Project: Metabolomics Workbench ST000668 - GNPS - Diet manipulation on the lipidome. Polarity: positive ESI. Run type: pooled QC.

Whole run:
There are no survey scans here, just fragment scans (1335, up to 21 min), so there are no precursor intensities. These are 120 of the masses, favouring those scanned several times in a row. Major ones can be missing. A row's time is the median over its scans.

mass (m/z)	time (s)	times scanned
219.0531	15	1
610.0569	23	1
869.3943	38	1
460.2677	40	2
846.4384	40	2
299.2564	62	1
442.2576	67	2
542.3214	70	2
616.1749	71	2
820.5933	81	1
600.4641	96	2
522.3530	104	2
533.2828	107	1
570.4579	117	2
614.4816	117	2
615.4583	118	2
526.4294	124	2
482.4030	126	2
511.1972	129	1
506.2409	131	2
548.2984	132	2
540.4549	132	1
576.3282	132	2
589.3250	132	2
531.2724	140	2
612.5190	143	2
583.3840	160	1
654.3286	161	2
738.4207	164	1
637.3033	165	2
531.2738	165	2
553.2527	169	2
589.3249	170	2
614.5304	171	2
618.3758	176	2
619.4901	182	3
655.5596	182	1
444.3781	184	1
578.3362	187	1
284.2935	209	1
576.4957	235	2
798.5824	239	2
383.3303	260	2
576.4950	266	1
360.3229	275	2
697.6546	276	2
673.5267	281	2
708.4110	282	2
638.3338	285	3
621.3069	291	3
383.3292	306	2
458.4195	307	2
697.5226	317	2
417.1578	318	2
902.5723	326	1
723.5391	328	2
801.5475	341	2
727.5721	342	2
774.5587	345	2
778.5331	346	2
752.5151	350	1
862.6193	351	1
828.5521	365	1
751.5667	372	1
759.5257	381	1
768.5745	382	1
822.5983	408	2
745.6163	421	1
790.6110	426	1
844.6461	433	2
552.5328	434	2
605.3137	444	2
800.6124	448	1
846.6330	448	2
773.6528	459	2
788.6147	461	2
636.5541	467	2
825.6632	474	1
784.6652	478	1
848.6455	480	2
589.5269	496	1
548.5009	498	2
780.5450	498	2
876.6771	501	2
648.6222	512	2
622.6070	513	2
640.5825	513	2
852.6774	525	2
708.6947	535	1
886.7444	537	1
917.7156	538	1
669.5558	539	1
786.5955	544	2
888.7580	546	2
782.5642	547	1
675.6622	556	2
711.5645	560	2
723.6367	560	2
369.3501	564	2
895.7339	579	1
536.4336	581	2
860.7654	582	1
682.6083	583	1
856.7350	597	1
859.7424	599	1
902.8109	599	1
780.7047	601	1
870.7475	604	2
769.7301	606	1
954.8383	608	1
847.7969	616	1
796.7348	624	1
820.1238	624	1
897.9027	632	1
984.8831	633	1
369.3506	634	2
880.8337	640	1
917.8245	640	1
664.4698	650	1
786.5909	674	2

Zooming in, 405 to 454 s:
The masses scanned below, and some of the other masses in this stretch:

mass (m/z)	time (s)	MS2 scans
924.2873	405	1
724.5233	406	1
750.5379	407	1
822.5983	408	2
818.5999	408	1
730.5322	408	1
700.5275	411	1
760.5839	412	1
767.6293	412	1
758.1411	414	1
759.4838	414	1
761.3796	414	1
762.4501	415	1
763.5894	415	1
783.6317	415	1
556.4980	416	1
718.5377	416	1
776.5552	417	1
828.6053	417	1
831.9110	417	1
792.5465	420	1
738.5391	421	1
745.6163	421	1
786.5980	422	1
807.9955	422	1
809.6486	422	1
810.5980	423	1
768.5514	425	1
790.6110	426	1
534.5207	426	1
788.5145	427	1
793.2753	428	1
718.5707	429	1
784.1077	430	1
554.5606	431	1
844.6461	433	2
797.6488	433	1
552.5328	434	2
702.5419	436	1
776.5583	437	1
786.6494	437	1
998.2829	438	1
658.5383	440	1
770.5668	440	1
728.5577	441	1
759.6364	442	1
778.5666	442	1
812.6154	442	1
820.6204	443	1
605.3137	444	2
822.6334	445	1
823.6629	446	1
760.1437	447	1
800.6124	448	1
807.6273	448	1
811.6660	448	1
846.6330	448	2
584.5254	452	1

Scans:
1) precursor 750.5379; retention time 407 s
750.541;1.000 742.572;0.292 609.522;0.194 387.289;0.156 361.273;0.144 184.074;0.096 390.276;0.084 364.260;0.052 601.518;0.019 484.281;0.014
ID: Composition C43H77NO7P+; not identified further. Estimated probability 0.98. Likely class: Glycerophospholipids.
Peak formulas, by exact mass:
184.074: C5H15NO4P+
361.273: C23H37O3+
387.289: C25H39O3+
390.276: C20H41NO4P+
484.281: C25H43NO6P+
601.518: C39H69O4+
609.522: C41H69O3+
750.541: C43H77NO7P+ precursor

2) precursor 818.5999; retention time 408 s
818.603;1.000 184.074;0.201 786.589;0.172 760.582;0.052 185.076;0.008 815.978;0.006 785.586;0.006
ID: Level 3: PC O-40:7 | C48H84NO7P | [M+H]+. Only the total of carbons and double bonds is known.
Peak formulas, by exact mass:
184.074: C5H15NO4P+
818.603: C48H85NO7P+ precursor

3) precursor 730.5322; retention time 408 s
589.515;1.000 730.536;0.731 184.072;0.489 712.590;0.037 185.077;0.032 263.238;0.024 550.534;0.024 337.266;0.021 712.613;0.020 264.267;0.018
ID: Composition C40H77NO8P+; not identified further. Estimated probability 0.98. Likely class: Glycerophospholipids.
Peak formulas, by exact mass:
184.072: C5H15NO4P+
589.515: C38H69O4+
730.536: C40H77NO8P+ precursor

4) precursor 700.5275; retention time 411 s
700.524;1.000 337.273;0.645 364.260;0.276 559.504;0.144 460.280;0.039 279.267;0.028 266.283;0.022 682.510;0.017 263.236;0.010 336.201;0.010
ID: A weak lead: PE O-34:3, C39H74NO7P, [M+H]+. Estimated probability 0.58.
Peak formulas, by exact mass:
279.267: C19H35O+
337.273: C21H37O3+
364.260: C18H39NO4P+
460.280: C23H43NO6P+
559.504: C37H67O3+
700.524: C39H75NO7P+ precursor

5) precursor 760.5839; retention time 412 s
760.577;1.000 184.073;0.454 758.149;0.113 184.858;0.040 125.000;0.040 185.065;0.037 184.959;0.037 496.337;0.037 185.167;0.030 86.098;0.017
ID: phosphatidylcholine; PC 34:1; C42H82NO8P; [M+H]+.
Peak formulas, by exact mass:
125.000: C2H6O4P+
184.073: C5H15NO4P+
496.337: C24H51NO7P+
760.577: C42H83NO8P+ precursor

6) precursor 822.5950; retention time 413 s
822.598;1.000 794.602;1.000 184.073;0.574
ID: Likely formula C47H84NO8P ([M+H]+, ion C47H85NO8P+). Estimated probability 0.82. Likely class: Glycerophospholipids.
Peak formulas, by exact mass:
184.073: C5H15NO4P+
794.602: C46H85NO7P+ loss of CO
822.598: C47H85NO8P+ precursor

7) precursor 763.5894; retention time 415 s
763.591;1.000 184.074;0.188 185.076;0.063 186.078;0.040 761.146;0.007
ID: Best ion formula, uncertain: C41H84N2O8P+. Estimated probability 0.68.
Peak formulas, by exact mass:
184.074: C5H15NO4P+
763.591: C41H84N2O8P+ precursor

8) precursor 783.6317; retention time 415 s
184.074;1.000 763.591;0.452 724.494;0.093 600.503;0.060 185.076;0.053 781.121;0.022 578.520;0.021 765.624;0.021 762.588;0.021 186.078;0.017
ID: Level 3: SM 40:3;O2 | C45H87N2O6P | [M+H]+.
Peak formulas, by exact mass:
184.074: C5H15NO4P+

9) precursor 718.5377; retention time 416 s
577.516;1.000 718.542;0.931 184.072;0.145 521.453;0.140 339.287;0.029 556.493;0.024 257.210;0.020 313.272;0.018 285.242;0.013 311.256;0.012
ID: Composition C39H77NO8P+; not identified further. Estimated probability 1.00. Likely class: Glycerophospholipids.
Peak formulas, by exact mass:
184.072: C5H15NO4P+
521.453: C33H61O4+
577.516: C37H69O4+
718.542: C39H77NO8P+ precursor

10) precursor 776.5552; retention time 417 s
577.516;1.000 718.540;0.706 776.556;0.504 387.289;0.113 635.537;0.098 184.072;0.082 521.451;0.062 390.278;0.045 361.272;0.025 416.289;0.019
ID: Best ion formula, uncertain: C45H79NO7P+. Estimated probability 0.72.
Peak formulas, by exact mass:
184.072: C5H15NO4P+
387.289: C25H39O3+
577.516: C37H69O4+
776.556: C45H79NO7P+ precursor

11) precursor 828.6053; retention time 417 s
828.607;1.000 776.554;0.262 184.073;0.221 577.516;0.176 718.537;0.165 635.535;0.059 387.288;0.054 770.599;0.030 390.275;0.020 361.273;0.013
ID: A weak lead: PC 38:3;O, C46H86NO9P, [M+H]+. Estimated probability 0.64.
Peak formulas, by exact mass:
184.073: C5H15NO4P+
361.273: C23H37O3+
387.288: C25H39O3+
390.275: C20H41NO4P+
577.516: C37H69O4+
718.537: C39H77NO8P+
776.554: C45H79NO7P+
828.607: C46H87NO9P+ precursor

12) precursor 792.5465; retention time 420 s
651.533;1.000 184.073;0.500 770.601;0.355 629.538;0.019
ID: Best ion formula, uncertain: C45H79NO8P+. Estimated probability 0.82. Likely class: Glycerophospholipids.
Peak formulas, by exact mass:
184.073: C5H15NO4P+
651.533: C43H71O4+

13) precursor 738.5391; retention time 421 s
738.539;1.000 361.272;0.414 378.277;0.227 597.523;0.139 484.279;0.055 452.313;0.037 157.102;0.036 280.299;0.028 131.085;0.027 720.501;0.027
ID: Likely formula C42H76NO7P ([M+H]+, ion C42H77NO7P+). Estimated probability 0.96. Likely class: Glycerophospholipids.
Peak formulas, by exact mass:
131.085: C10H11+
280.299: C19H38N+
361.272: C23H37O3+
452.313: C22H47NO6P+
484.279: C25H43NO6P+
597.523: C40H69O3+
738.539: C42H77NO7P+ precursor

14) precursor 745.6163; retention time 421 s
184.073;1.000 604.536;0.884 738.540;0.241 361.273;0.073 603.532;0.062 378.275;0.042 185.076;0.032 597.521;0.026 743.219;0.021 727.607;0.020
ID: Fragments are those of a sphingomyelin. Mass fits SM 37:1;O2, C42H85N2O6P, as [M+H]+.
Peak formulas, by exact mass:
184.073: C5H15NO4P+
361.273: C23H37O3+
378.275: C19H41NO4P+

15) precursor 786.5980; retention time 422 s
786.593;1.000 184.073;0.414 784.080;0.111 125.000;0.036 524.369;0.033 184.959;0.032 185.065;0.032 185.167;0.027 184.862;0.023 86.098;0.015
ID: Fragments are those of a phosphatidylcholine. Mass fits PC 36:2, C44H84NO8P, as [M+H]+.
Peak formulas, by exact mass:
125.000: C2H6O4P+
184.073: C5H15NO4P+
524.369: C26H55NO7P+
786.593: C44H85NO8P+ precursor

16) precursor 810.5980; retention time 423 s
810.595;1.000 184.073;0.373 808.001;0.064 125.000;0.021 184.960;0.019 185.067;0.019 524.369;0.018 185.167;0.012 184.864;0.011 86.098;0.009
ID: Lipid: PC 38:4 (C46H84NO8P, [M+H]+).
Peak formulas, by exact mass:
125.000: C2H6O4P+
184.073: C5H15NO4P+
524.369: C26H55NO7P+
810.595: C46H85NO8P+ precursor

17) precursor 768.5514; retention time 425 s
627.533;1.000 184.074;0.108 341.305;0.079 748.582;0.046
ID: Composition C43H79NO8P+; not identified further. Estimated probability 0.99. Likely class: Glycerophospholipids.
Peak formulas, by exact mass:
184.074: C5H15NO4P+
341.305: C21H41O3+
627.533: C41H71O4+

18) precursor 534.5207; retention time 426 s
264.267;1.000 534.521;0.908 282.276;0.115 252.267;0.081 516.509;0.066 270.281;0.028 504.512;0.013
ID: Composition C35H68NO2+; not identified further. Estimated probability 1.00. Likely class: Sphingolipids.
Peak formulas, by exact mass:
252.267: C17H34N+
264.267: C18H34N+
534.521: C35H68NO2+ precursor

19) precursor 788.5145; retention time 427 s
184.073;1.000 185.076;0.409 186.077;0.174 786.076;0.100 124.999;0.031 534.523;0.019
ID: The ion is best explained as C45H75NO8P+.
Peak formulas, by exact mass:
184.073: C5H15NO4P+

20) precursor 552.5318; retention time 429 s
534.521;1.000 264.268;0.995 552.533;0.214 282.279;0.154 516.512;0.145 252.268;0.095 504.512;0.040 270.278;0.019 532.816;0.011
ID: [M+H]+ of Cer 18:1;O2/17:0, C35H69NO3 (rule-based lipid annotation). Double-bond positions are not determined.
Peak formulas, by exact mass:
252.268: C17H34N+
264.268: C18H34N+
282.279: C18H36NO+
504.512: C34H66NO+ loss of CH4O2
516.512: C35H66NO+ loss of 2 H2O
534.521: C35H68NO2+ loss of H2O
552.533: C35H70NO3+ precursor

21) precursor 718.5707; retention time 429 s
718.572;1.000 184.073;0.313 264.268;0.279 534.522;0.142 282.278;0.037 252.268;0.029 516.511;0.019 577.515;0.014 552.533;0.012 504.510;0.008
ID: [M+H]+ of PC O-32:1, C40H80NO7P (rule-based lipid annotation).
Peak formulas, by exact mass:
184.073: C5H15NO4P+
252.268: C17H34N+
264.268: C18H34N+
282.278: C18H36NO+
516.511: C35H66NO+
534.522: C35H68NO2+
577.515: C37H69O4+
718.572: C40H81NO7P+ precursor

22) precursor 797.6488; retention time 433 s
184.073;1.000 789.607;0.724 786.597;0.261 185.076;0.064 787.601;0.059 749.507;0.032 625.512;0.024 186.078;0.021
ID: Composition C46H90N2O6P+; not identified further. Estimated probability 0.93. Likely class: Sphingolipids.
Peak formulas, by exact mass:
184.073: C5H15NO4P+

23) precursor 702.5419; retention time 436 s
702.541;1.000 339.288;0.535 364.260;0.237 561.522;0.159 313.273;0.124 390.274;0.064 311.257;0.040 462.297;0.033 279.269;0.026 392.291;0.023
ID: Composition C39H77NO7P+; not identified further. Estimated probability 1.00. Likely class: Glycerophospholipids.
Peak formulas, by exact mass:
279.269: C19H35O+
311.257: C19H35O3+
313.273: C19H37O3+
339.288: C21H39O3+
364.260: C18H39NO4P+
390.274: C20H41NO4P+
392.291: C20H43NO4P+
462.297: C23H45NO6P+
561.522: C37H69O3+
702.541: C39H77NO7P+ precursor

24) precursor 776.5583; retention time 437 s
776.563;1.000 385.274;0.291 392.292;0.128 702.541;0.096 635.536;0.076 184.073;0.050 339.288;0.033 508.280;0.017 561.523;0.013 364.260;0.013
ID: Composition C45H79NO7P+; not identified further. Estimated probability 1.00. Likely class: Glycerophospholipids.
Peak formulas, by exact mass:
184.073: C5H15NO4P+
339.288: C21H39O3+
385.274: C25H37O3+
508.280: C27H43NO6P+
561.523: C37H69O3+
776.563: C45H79NO7P+ precursor

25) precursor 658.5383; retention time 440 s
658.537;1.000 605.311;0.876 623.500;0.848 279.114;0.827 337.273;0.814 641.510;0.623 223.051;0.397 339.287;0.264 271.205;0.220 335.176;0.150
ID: DG 38:6, C41H68O5, [M+NH4]+; diacylglycerol by its class-specific fragments.
Peak formulas, by exact mass:
271.205: C19H27O+
337.273: C21H37O3+
339.287: C21H39O3+
623.500: C41H67O4+ loss of H2O + NH3
641.510: C41H69O5+ loss of NH3
658.537: C41H72NO5+ precursor

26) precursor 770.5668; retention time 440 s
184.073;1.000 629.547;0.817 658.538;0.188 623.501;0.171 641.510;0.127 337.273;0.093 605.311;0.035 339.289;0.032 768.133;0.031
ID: Composition C43H81NO8P+; not identified further. Estimated probability 0.97. Likely class: Glycerophospholipids.
Peak formulas, by exact mass:
184.073: C5H15NO4P+
337.273: C21H37O3+
629.547: C41H73O4+
658.538: C41H72NO5+

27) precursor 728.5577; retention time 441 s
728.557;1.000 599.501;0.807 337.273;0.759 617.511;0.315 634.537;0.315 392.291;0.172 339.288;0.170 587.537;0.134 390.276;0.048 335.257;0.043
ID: Likely the lipid PE O-36:3 (C41H78NO7P, [M+H]+). Estimated probability 0.73.
Peak formulas, by exact mass:
335.257: C21H35O3+
337.273: C21H37O3+
339.288: C21H39O3+
392.291: C20H43NO4P+
587.537: C39H71O3+
599.501: C39H67O4+
728.557: C41H79NO7P+ precursor

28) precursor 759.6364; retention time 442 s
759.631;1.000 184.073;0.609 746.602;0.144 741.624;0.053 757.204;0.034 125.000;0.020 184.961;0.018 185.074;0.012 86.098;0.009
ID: Fragments are those of a sphingomyelin. Mass fits SM 38:1;O2, C43H87N2O6P, as [M+H]+.
Peak formulas, by exact mass:
184.073: C5H15NO4P+
741.624: C43H86N2O5P+ loss of H2O
759.631: C43H88N2O6P+ precursor

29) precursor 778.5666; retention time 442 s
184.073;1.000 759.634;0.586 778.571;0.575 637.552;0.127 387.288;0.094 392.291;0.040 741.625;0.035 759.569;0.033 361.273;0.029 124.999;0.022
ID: Best ion formula, uncertain: C45H79NO7P+. The selected precursor is its M+2 isotope peak. Estimated probability 0.55.

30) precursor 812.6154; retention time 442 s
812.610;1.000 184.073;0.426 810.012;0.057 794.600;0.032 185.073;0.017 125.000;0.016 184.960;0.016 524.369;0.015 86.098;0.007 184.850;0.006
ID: phosphatidylcholine; PC 38:3; C46H86NO8P; [M+H]+.
Peak formulas, by exact mass:
184.073: C5H15NO4P+
794.600: C46H85NO7P+ loss of H2O
812.610: C46H87NO8P+ precursor

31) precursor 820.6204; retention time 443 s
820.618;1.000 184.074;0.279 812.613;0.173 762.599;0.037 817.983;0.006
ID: Likely formula C48H86NO7P ([M+H]+, ion C48H87NO7P+). Estimated probability 0.78.
Peak formulas, by exact mass:
184.074: C5H15NO4P+
820.618: C48H87NO7P+ precursor

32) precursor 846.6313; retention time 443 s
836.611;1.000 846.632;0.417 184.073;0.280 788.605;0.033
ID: Best ion formula, uncertain: C50H89NO7P+. Much of the strong signal is not assigned to this ion.

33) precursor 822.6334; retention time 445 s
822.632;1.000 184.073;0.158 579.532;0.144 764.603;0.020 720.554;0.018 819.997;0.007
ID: Lipid: PC O-40:5 (C48H88NO7P, [M+H]+).
Peak formulas, by exact mass:
184.073: C5H15NO4P+
579.532: C37H71O4+
764.603: C46H85O6P+•
822.632: C48H89NO7P+ precursor

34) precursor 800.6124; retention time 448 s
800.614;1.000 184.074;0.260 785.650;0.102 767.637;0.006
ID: Likely formula C45H86NO8P ([M+H]+, ion C45H87NO8P+). Estimated probability 0.90. Likely class: Glycerophospholipids.
Peak formulas, by exact mass:
184.074: C5H15NO4P+
800.614: C45H87NO8P+ precursor

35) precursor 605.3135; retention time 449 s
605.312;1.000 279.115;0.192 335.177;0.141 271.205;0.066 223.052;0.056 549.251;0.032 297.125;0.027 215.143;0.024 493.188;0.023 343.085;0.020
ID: Bis (2,4-di-tert-butylphenyl) pentaerythritol diphosphite, C33H50O6P2, [M+H]+, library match (level 2). SMILES CC(C)(C)c1ccc(OP2OCC3(CO2)COP(Oc2ccc(C(C)(C)C)cc2C(C)(C)C)OC3)c(C(C)(C)C)c1.
Peak formulas, by exact mass:
215.143: C15H19O+
223.052: C11H12O3P+
271.205: C19H27O+
335.177: C19H28O3P+
605.312: C33H51O6P2+ precursor

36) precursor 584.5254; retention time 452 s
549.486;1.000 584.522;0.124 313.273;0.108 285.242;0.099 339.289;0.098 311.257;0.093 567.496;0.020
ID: Likely formula C35H66O5 ([M+NH4]+, ion C35H70NO5+). Estimated probability 1.00. Likely class: Glycerolipids.
Peak formulas, by exact mass:
285.242: C17H33O3+
311.257: C19H35O3+
313.273: C19H37O3+
339.289: C21H39O3+
549.486: C35H65O4+ loss of H2O + NH3
584.522: C35H70NO5+ precursor

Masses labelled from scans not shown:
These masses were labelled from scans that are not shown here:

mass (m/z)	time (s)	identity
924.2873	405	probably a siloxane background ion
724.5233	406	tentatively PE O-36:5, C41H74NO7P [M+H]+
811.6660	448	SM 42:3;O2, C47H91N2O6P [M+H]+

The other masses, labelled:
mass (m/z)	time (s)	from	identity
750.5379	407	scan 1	C43H77NO7P+
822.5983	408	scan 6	probably C47H84NO8P [M+H]+
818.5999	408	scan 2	PC O-40:7, C48H84NO7P [M+H]+
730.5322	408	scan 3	C40H77NO8P+
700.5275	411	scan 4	tentatively PE O-34:3, C39H74NO7P [M+H]+
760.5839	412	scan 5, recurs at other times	PC 34:1, C42H82NO8P [M+H]+ (perhaps background, or a peak's tail)
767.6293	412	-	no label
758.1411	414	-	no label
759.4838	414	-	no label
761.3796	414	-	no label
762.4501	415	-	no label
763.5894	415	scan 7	tentatively C41H84N2O8P+
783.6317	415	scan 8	SM 40:3;O2, C45H87N2O6P [M+H]+
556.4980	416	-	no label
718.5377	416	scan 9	C39H77NO8P+
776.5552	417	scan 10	tentatively C45H79NO7P+
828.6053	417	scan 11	tentatively PC 38:3;O, C46H86NO9P [M+H]+
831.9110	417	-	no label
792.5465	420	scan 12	tentatively C45H79NO8P+
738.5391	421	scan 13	probably C42H76NO7P [M+H]+
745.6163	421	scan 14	SM 37:1;O2, C42H85N2O6P [M+H]+
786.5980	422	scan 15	PC 36:2, C44H84NO8P [M+H]+
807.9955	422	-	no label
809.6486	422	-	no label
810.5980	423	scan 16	PC 38:4, C46H84NO8P [M+H]+
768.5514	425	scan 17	C43H79NO8P+
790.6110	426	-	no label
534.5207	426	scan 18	C35H68NO2+
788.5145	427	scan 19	C45H75NO8P+
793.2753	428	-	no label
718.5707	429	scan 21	PC O-32:1, C40H80NO7P [M+H]+
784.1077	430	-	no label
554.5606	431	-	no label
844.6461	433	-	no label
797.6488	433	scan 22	C46H90N2O6P+
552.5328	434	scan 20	Cer 18:1;O2/17:0, C35H69NO3 [M+H]+
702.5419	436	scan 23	C39H77NO7P+
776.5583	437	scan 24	C45H79NO7P+
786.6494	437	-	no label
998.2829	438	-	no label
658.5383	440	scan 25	DG 38:6, C41H68O5 [M+NH4]+
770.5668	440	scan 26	C43H81NO8P+
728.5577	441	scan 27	likely PE O-36:3, C41H78NO7P [M+H]+
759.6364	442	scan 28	SM 38:1;O2, C43H87N2O6P [M+H]+
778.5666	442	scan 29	perhaps an isotope peak of C45H79NO7P+
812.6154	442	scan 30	PC 38:3, C46H86NO8P [M+H]+
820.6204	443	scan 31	probably C48H86NO7P [M+H]+
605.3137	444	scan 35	putatively Bis (2,4-di-tert-butylphenyl) pentaerythritol diphosphite, C33H50O6P2 [M+H]+, usually a lab contaminant
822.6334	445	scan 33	PC O-40:5, C48H88NO7P [M+H]+
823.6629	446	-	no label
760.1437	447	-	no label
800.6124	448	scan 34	probably C45H86NO8P [M+H]+
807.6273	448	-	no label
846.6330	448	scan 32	tentatively C50H89NO7P+ (the spectrum may be mixed)
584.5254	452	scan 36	probably C35H66O5 [M+NH4]+